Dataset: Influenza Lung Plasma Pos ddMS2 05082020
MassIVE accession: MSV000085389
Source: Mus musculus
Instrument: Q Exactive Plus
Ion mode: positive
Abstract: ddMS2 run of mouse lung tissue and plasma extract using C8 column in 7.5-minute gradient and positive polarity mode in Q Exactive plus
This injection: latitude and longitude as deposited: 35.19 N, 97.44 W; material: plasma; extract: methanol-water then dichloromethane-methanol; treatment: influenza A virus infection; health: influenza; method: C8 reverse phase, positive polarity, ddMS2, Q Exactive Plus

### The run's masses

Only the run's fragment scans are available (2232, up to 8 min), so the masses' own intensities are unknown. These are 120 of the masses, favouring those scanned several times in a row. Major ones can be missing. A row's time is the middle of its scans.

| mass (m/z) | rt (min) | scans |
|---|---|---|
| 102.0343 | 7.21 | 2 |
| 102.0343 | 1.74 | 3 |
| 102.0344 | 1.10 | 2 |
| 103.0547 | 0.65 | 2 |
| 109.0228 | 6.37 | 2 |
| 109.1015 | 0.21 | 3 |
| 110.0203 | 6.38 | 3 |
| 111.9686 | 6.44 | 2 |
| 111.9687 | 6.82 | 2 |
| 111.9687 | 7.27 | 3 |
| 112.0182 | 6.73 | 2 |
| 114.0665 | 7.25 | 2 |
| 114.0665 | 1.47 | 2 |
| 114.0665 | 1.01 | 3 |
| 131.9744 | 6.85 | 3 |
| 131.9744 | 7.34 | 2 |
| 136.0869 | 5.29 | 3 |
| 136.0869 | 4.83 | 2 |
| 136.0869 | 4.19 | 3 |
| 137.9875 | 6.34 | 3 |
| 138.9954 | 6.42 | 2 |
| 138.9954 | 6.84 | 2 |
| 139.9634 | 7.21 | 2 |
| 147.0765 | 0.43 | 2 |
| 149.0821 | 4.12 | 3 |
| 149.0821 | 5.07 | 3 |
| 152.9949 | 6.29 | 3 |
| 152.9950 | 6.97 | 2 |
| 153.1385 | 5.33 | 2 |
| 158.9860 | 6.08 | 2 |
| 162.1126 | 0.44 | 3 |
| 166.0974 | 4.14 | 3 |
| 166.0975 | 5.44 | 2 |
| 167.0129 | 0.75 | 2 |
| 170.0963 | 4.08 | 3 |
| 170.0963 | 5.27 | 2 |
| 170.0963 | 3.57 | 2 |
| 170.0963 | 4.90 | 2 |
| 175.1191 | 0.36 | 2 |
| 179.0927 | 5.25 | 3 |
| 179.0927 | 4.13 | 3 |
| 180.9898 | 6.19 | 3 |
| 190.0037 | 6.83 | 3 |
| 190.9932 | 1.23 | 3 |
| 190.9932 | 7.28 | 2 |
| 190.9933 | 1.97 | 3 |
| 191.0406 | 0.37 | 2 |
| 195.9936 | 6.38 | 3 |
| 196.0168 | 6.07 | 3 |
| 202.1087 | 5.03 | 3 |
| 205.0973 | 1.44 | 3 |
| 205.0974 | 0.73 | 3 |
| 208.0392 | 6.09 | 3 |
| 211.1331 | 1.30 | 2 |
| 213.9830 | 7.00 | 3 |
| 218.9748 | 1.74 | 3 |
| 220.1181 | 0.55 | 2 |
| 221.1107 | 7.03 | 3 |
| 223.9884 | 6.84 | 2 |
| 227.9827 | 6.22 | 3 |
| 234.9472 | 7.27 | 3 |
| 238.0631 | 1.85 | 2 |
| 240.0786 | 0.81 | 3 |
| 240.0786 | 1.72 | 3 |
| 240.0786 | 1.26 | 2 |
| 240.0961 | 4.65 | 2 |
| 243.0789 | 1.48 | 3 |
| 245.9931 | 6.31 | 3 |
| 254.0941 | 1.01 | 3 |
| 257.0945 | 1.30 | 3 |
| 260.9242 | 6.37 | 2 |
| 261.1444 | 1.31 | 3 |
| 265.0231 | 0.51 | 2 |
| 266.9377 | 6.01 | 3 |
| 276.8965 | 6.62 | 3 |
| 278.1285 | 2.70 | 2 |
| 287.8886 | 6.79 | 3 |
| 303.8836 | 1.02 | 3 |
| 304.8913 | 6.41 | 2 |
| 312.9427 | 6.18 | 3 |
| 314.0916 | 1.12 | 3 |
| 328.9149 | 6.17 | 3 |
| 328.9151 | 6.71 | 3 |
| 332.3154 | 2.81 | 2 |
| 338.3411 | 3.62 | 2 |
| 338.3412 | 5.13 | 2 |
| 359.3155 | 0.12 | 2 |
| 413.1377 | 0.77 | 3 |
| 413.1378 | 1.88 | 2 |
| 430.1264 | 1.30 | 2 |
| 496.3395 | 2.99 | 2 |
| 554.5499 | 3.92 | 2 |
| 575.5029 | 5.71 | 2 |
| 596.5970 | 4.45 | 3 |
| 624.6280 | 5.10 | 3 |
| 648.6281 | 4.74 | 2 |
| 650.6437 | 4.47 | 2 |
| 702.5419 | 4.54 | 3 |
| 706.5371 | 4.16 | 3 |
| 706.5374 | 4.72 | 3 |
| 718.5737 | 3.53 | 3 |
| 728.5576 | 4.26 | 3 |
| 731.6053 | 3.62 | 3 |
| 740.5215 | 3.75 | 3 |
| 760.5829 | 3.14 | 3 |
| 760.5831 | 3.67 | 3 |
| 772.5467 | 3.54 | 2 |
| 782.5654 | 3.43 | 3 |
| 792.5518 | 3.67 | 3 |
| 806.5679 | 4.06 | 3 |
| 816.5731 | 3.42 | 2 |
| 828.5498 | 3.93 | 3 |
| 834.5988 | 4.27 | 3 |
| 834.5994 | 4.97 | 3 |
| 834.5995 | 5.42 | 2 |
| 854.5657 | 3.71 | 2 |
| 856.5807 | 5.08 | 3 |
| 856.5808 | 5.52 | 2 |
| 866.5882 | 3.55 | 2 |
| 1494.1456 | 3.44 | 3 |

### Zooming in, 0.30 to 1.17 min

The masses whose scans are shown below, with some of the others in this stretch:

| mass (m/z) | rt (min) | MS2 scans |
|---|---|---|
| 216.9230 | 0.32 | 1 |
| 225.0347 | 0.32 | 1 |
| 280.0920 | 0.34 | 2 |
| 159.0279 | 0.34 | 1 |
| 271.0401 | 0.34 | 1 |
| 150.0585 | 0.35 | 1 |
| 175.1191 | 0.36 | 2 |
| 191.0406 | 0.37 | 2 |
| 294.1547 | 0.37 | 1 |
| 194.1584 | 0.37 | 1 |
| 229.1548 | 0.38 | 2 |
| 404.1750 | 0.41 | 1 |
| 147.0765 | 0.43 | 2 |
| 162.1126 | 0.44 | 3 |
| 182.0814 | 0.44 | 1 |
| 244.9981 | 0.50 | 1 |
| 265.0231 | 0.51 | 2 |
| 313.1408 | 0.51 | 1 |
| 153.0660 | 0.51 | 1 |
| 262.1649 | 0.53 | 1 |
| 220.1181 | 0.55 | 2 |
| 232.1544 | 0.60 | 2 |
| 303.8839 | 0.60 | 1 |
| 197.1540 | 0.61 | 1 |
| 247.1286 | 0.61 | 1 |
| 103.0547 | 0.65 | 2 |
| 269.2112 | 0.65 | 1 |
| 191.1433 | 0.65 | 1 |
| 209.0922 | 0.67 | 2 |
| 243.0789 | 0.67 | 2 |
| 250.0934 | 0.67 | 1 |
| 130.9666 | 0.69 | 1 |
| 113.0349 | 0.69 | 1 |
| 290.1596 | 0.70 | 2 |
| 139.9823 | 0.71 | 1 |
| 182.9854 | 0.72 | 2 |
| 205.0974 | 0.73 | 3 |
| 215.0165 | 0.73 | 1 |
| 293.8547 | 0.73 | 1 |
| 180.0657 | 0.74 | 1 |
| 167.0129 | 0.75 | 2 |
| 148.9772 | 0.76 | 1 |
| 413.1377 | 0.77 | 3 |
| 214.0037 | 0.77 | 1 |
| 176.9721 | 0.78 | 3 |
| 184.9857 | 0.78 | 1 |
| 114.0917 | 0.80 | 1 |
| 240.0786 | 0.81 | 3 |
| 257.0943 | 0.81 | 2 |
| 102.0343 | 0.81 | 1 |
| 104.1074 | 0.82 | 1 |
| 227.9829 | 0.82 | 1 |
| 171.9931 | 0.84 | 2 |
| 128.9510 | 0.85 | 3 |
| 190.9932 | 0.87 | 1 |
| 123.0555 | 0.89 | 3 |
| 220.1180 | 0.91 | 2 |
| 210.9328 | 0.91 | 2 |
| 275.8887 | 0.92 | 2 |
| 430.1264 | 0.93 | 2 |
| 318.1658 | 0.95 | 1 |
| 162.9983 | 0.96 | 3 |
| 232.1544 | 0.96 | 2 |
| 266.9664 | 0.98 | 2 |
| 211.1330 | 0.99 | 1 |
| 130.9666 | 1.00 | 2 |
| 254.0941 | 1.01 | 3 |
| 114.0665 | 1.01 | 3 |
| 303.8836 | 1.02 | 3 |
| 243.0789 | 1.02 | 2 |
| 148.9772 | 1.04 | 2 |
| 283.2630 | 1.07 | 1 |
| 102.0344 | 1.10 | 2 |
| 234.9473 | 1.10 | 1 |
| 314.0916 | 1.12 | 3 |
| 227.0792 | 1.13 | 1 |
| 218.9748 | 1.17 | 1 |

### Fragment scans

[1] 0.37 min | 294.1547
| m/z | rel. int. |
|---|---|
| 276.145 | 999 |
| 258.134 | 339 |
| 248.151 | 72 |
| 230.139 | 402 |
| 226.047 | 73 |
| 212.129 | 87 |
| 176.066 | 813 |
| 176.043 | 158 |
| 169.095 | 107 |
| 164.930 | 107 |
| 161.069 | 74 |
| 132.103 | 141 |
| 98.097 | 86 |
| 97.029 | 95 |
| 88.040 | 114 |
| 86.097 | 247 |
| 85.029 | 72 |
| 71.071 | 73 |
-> Ion C12H24NO7+, likely [M+H]+ of C12H23NO7; structure open.
Peaks: m/z 85.029 C4H5O2+; m/z 86.097 C5H12N+; m/z 88.040 C3H6NO2+; m/z 97.029 C5H5O2+; m/z 98.097 C6H12N+; m/z 132.103 C6H14NO2+; m/z 212.129 C11H18NO3+; m/z 230.139 C11H20NO4+ (loss of CH2O2 + H2O); m/z 248.151 C11H22NO5+ (loss of CH2O2); m/z 258.134 C12H20NO5+ (loss of 2 H2O); m/z 276.145 C12H22NO6+ (loss of H2O)

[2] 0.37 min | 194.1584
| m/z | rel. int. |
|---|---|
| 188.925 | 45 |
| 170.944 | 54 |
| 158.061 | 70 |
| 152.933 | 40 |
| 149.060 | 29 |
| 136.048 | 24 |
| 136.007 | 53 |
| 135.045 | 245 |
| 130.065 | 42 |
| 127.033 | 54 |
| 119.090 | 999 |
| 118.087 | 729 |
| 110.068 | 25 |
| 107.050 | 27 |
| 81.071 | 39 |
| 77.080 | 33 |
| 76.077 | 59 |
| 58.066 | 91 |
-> By mass alone: 76.077 C3H10NO+.

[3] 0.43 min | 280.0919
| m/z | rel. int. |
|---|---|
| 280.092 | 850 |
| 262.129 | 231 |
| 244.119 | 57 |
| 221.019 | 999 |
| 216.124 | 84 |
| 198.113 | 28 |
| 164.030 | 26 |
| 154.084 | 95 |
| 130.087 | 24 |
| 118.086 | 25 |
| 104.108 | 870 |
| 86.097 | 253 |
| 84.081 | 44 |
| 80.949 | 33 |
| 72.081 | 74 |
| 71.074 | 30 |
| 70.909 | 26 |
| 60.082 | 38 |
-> [M+Na]+ of C8H20NO6P. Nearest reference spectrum Glycero-3-phosphocholine, C[N+](C)(C)CCOP(=O)([O-])OCC(O)CO; the fit is partial, so an isomer is as likely.
Peaks: m/z 60.082 C3H10N+; m/z 86.097 C5H12N+; m/z 104.108 C5H14NO+; m/z 221.019 C5H11NaO6P+ (loss of C3H9N); m/z 280.092 C8H20NNaO6P+ (precursor)

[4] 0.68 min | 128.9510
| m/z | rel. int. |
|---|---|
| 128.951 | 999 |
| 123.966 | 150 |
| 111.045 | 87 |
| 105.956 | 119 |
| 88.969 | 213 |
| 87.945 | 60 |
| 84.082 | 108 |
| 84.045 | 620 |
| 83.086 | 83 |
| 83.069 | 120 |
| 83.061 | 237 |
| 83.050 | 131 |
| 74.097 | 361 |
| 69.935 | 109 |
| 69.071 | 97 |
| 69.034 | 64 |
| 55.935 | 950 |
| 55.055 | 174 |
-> Unknown.

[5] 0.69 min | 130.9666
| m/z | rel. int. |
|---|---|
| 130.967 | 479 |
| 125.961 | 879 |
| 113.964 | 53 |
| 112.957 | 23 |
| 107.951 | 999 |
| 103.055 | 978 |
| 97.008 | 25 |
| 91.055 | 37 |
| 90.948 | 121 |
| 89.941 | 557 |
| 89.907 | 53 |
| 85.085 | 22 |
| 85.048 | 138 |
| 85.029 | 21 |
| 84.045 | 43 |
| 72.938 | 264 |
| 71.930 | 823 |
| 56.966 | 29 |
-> Reads as inorganic or metal-containing ion.

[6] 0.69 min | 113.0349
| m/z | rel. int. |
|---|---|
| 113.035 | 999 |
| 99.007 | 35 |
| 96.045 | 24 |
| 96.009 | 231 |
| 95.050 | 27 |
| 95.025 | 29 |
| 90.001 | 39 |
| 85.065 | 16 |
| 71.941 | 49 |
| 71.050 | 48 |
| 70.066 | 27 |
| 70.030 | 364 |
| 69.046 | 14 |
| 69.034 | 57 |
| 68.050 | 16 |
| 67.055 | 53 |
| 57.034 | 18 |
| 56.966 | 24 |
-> [M+H]+ of C4H4N2O2, probably Uracil, O=c1cc[nH]c(=O)[nH]1.
Structure candidates for C4H4N2O2 [M+H]+, most likely first: Uracil, O=c1cc[nH]c(=O)[nH]1 (0.80); none of these (0.20)
Peaks: m/z 57.034 C3H5O+ (loss of CN2O); m/z 70.030 C3H4NO+ (loss of HNCO); m/z 95.025 C4H3N2O+ (loss of H2O); m/z 96.009 C4H2NO2+ (loss of NH3); m/z 113.035 C4H5N2O2+ (precursor)

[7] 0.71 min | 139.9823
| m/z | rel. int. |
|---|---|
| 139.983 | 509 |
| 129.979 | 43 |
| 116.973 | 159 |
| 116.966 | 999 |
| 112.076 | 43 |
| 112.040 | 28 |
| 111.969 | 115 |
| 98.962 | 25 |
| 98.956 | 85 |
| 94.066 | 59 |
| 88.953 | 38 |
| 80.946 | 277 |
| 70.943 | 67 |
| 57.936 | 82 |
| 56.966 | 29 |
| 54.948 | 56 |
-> Reads as inorganic or metal-containing ion.

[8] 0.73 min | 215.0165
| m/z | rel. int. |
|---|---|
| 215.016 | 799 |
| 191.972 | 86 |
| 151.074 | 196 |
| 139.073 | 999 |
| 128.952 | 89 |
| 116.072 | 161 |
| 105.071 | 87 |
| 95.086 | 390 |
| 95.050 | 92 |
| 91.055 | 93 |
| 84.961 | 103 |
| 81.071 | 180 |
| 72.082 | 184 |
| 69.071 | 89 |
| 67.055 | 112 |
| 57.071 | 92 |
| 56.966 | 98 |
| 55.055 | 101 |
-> Best ion formula, uncertain: C6H8NaO7+. This ion alone may not settle the call. Much of the strong signal is not assigned to this ion.

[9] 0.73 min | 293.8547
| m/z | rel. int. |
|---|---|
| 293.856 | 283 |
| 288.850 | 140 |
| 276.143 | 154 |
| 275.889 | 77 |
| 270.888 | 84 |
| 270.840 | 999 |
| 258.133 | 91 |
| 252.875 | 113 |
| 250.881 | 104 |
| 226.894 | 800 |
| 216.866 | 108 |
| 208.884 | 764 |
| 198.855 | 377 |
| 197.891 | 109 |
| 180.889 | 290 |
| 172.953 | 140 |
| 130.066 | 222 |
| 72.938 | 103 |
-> Reads as inorganic or metal-containing ion.

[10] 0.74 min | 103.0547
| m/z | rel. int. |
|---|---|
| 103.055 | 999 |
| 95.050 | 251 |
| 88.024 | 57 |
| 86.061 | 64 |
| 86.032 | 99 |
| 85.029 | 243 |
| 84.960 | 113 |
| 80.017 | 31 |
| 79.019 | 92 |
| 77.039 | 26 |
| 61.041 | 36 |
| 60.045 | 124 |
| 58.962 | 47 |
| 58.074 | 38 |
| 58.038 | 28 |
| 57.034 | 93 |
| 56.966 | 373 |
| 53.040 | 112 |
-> Ion formula C8H7+; adduct and structure open. A better scan would help confirm this.

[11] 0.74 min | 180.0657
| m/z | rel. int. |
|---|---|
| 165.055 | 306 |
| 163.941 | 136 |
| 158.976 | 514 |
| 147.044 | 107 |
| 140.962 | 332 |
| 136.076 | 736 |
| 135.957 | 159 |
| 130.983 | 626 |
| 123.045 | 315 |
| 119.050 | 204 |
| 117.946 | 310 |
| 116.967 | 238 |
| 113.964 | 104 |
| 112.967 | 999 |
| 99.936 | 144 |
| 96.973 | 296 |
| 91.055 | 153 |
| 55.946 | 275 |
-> Ion formula C9H10NO3+; adduct and structure open. A better scan would help confirm this. Much of the strong signal is not assigned to this ion.

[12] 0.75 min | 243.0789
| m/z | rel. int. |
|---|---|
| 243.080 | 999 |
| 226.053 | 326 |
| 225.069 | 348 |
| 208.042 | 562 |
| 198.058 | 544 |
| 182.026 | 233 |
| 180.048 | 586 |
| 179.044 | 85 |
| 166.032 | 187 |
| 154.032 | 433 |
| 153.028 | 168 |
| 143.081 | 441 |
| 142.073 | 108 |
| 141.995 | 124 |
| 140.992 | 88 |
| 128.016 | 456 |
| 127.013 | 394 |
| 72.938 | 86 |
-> Probably not a sample metabolite as such: iron adduct ion, FeC9H19N2O2+.

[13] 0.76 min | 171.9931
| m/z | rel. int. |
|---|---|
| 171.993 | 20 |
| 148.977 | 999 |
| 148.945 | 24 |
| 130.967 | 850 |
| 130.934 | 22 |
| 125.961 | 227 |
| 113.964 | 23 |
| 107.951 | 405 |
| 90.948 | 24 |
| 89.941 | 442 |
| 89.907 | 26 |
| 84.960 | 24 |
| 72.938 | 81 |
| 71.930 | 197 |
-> Reads as inorganic or metal-containing ion.

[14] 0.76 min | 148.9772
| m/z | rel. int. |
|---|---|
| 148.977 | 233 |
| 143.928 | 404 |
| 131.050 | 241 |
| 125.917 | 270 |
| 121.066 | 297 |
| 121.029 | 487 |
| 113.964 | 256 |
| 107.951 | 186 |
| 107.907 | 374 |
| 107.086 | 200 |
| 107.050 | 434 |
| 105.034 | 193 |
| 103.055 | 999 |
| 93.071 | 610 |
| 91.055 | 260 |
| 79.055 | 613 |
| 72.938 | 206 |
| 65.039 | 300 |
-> No confident match or formula.

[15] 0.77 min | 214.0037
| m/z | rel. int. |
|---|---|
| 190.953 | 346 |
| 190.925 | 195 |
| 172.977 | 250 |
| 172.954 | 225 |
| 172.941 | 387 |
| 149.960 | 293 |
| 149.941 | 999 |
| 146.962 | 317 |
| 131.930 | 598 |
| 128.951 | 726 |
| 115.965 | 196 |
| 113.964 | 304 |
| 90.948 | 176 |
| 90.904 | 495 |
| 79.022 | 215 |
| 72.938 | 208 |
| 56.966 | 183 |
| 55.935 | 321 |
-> Reads as inorganic or metal-containing ion.

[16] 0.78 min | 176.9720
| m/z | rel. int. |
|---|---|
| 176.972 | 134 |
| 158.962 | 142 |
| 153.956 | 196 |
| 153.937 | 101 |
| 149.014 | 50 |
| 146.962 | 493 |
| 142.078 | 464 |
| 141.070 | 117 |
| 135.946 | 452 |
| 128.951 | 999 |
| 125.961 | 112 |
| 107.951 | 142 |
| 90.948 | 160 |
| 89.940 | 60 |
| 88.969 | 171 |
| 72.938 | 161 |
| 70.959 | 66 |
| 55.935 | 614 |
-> Reads as inorganic or metal-containing ion.

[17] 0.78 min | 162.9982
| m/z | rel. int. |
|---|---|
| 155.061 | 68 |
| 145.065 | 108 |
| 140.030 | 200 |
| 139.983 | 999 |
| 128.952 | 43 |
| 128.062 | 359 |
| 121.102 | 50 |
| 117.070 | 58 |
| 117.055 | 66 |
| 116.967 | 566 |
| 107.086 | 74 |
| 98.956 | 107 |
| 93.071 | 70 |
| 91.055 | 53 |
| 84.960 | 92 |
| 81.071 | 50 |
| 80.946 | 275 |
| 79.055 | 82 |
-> Reads as inorganic or metal-containing ion. A better scan would help confirm this.

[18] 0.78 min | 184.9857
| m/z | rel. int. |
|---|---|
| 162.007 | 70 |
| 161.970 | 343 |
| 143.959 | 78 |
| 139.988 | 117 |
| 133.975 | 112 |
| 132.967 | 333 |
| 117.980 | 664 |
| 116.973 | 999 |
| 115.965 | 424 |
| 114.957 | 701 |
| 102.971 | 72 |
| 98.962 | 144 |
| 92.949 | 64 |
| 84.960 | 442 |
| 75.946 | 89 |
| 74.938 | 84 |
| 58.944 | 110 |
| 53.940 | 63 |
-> Reads as inorganic or metal-containing ion.

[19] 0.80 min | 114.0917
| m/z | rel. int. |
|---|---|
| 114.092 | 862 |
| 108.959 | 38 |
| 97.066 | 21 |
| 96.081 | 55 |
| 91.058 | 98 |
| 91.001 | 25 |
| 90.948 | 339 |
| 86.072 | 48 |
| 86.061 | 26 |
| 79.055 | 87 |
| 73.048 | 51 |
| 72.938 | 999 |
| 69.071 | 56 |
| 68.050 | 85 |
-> Ion formula C6H12NO+; adduct and structure open.

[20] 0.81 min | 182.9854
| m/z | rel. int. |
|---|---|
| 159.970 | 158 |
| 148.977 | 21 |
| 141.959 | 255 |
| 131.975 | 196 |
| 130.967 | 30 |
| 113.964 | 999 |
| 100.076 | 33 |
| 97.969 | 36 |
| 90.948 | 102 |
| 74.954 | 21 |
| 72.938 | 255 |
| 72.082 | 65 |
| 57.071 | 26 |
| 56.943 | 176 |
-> Reads as inorganic or metal-containing ion.

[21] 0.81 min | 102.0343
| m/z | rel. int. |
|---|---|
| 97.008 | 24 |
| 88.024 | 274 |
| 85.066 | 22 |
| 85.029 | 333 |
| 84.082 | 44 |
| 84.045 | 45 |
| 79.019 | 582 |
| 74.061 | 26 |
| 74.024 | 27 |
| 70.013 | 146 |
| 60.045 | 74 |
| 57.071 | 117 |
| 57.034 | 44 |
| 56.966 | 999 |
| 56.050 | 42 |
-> Not annotated.

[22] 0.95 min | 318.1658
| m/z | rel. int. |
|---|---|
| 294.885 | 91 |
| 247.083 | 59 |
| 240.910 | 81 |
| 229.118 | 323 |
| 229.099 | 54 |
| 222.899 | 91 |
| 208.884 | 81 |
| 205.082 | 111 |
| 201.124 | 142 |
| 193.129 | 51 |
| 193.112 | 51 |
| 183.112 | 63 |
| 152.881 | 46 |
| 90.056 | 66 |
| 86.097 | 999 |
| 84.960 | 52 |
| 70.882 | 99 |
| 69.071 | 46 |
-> Best ion formula, uncertain: C13H24N3O6+. This spectrum alone may not be enough to confirm it.
Peaks: m/z 69.071 C5H9+; m/z 86.097 C5H12N+; m/z 90.056 C3H8NO2+; m/z 201.124 C9H17N2O3+; m/z 205.082 C7H13N2O5+; m/z 229.099 C13H13N2O2+

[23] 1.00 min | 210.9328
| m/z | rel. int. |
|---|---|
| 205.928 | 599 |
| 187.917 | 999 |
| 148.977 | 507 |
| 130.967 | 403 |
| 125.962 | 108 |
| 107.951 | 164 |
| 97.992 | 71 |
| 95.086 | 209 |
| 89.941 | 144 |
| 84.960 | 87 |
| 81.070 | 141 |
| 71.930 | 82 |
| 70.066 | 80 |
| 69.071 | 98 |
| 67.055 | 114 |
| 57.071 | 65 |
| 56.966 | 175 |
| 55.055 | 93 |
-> Probably not a sample metabolite as such: iron adduct ion, FeC7H2NO2Na+.

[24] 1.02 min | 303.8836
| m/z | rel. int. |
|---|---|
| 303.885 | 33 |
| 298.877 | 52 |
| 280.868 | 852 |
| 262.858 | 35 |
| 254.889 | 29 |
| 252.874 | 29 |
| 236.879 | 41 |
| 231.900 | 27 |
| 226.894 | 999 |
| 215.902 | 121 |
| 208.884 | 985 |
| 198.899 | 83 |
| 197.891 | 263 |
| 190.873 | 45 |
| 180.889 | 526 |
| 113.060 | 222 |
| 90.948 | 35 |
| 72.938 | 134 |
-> Reads as inorganic or metal-containing ion.

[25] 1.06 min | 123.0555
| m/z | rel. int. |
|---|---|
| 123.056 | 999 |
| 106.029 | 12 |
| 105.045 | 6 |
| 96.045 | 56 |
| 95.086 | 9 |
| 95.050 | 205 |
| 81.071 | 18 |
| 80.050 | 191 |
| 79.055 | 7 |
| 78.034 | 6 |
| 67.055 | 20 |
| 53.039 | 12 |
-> Ion formula C6H7N2O+; adduct and structure open. Class: Pyridines and derivatives.
Peaks: m/z 53.039 C4H5+ (loss of C2H2N2O); m/z 67.055 C5H7+ (loss of CN2O); m/z 80.050 C5H6N+ (loss of HNCO); m/z 96.045 C5H6NO+ (loss of HCN); m/z 106.029 C6H4NO+ (loss of NH3); m/z 123.056 C6H7N2O+ (precursor)

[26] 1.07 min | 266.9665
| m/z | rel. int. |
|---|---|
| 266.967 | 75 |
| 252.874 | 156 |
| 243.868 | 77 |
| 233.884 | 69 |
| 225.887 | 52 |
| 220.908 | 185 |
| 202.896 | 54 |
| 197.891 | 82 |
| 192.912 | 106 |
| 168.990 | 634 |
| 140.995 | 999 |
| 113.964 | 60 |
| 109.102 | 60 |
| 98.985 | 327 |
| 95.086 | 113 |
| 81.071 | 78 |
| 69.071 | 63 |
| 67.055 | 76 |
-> Tentatively 2,3-Bisphosphoglyceric acid, O=C(O)C(COP(=O)(O)O)OP(=O)(O)O (C3H8O10P2, [M+H]+). This ion alone may not settle the call.
Peaks: m/z 98.985 H4O4P+; m/z 140.995 C2H6O5P+; m/z 168.990 C3H6O6P+ (loss of H3PO4); m/z 266.967 C3H9O10P2+ (precursor)

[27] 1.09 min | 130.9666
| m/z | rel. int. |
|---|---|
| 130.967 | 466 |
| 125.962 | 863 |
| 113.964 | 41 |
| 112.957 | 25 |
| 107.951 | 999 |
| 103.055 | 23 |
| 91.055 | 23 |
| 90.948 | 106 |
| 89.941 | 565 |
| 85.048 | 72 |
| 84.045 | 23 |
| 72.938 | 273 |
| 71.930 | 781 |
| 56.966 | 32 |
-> Reads as inorganic or metal-containing ion.

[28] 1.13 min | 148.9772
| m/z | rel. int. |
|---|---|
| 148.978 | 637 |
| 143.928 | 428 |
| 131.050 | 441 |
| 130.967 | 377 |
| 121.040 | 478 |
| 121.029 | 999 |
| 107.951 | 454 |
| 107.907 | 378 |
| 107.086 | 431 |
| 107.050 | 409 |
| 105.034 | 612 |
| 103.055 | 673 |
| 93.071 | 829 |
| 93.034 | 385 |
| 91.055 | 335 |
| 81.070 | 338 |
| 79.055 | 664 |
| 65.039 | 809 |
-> Precursor loses H2O to 130.967.

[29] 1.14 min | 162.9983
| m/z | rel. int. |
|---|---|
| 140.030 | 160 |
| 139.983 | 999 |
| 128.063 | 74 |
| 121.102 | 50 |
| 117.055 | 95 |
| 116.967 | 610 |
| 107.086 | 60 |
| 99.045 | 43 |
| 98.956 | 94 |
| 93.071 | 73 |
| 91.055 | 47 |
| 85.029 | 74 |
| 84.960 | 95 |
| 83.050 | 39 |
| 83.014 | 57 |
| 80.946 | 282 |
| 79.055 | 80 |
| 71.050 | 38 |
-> Reads as inorganic or metal-containing ion. A better scan would help confirm this.

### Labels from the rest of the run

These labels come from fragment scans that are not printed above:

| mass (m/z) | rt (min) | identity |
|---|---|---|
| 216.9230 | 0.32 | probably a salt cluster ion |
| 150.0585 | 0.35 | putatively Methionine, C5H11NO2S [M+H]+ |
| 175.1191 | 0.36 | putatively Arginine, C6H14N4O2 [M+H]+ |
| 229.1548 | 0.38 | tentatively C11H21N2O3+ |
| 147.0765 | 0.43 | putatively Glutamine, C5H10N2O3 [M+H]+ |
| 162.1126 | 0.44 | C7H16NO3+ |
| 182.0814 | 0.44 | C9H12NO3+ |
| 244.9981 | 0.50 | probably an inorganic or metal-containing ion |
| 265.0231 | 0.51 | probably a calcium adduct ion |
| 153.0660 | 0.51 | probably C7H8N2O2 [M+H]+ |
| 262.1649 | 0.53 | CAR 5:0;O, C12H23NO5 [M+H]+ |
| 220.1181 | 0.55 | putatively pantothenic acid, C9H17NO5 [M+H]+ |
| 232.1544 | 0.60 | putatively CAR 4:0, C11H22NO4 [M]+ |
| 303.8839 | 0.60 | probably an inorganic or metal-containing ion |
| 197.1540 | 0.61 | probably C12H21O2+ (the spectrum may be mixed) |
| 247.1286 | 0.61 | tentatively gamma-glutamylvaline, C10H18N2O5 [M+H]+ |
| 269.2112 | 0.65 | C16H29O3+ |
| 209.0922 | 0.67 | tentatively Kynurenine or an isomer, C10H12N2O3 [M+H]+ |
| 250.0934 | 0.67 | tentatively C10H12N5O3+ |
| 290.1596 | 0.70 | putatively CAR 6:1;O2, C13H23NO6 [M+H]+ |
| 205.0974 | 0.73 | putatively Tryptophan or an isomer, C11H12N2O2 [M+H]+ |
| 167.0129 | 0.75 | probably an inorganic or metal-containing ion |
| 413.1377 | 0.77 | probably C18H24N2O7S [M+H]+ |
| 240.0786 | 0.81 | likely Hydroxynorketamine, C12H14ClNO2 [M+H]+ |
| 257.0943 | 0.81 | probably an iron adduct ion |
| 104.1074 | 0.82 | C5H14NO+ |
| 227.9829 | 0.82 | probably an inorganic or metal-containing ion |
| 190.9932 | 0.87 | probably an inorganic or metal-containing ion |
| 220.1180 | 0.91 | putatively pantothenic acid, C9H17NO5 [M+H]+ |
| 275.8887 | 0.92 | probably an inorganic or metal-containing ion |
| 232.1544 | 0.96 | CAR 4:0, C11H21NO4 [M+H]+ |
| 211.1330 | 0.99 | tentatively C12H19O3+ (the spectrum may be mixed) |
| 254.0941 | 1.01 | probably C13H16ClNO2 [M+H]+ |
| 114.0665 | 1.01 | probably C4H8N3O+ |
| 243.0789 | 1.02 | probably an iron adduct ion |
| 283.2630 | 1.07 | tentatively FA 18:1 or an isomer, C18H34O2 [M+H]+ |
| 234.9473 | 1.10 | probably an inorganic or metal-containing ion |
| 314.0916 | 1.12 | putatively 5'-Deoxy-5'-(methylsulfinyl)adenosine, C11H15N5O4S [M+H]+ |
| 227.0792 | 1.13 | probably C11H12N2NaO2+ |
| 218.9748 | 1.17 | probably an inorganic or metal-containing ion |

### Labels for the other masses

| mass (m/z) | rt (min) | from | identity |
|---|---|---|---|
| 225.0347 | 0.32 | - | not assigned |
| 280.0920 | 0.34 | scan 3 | tentatively Glycero-3-phosphocholine or an isomer, C8H20NO6P [M+Na]+ |
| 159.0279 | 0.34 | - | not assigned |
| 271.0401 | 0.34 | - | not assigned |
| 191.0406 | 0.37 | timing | probably [M+2Na-H]+ of the molecule that gives 147.0765 (putatively Glutamine) |
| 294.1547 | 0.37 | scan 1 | probably C12H23NO7 [M+H]+ |
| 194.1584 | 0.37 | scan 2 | not assigned |
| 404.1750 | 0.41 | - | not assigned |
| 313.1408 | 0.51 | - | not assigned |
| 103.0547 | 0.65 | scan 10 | probably C8H7+ |
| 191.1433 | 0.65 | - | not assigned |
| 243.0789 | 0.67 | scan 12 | probably an iron adduct ion |
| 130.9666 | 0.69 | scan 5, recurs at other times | probably an inorganic or metal-containing ion (perhaps background, or a peak's tail) |
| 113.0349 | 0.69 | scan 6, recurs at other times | likely Uracil, C4H4N2O2 [M+H]+ (perhaps background, or a peak's tail) |
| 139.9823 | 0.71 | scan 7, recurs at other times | probably an inorganic or metal-containing ion (perhaps background, or a peak's tail) |
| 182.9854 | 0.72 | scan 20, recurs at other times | probably an inorganic or metal-containing ion (perhaps background, or a peak's tail) |
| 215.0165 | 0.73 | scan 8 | tentatively C6H8NaO7+ (the spectrum may be mixed) |
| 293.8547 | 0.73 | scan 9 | probably an inorganic or metal-containing ion |
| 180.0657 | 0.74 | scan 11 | probably C9H10NO3+ (the spectrum may be mixed) |
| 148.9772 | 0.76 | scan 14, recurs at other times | not assigned (perhaps background, or a peak's tail) |
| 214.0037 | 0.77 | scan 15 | probably an inorganic or metal-containing ion |
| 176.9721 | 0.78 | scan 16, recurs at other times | probably an inorganic or metal-containing ion (perhaps background, or a peak's tail) |
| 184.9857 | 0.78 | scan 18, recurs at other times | probably an inorganic or metal-containing ion (perhaps background, or a peak's tail) |
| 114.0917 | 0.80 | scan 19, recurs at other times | probably C6H12NO+ (perhaps background, or a peak's tail) |
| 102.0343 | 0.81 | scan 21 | not assigned |
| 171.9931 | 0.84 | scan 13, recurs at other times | probably an inorganic or metal-containing ion (perhaps background, or a peak's tail) |
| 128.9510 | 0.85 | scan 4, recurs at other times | not assigned (perhaps background, or a peak's tail) |
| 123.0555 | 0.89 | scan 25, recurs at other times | C6H7N2O+ (perhaps background, or a peak's tail) |
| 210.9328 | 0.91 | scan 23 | probably an iron adduct ion |
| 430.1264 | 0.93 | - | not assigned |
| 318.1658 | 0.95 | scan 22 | tentatively C13H24N3O6+ |
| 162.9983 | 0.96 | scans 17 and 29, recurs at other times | probably an inorganic or metal-containing ion (perhaps background, or a peak's tail) |
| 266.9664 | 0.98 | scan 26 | tentatively 2,3-Bisphosphoglyceric acid, C3H8O10P2 [M+H]+ |
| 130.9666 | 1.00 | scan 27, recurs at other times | probably an inorganic or metal-containing ion (perhaps background, or a peak's tail) |
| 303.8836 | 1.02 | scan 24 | probably an inorganic or metal-containing ion |
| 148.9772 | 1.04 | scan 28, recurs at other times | not assigned (perhaps background, or a peak's tail) |
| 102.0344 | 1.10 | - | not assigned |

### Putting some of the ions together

- At 0.43 min, 2 masses probably come from one molecule, putatively Glutamine (C5H10N2O3): 147.0765 [M+H]+ and 191.0406 [M+2Na-H]+.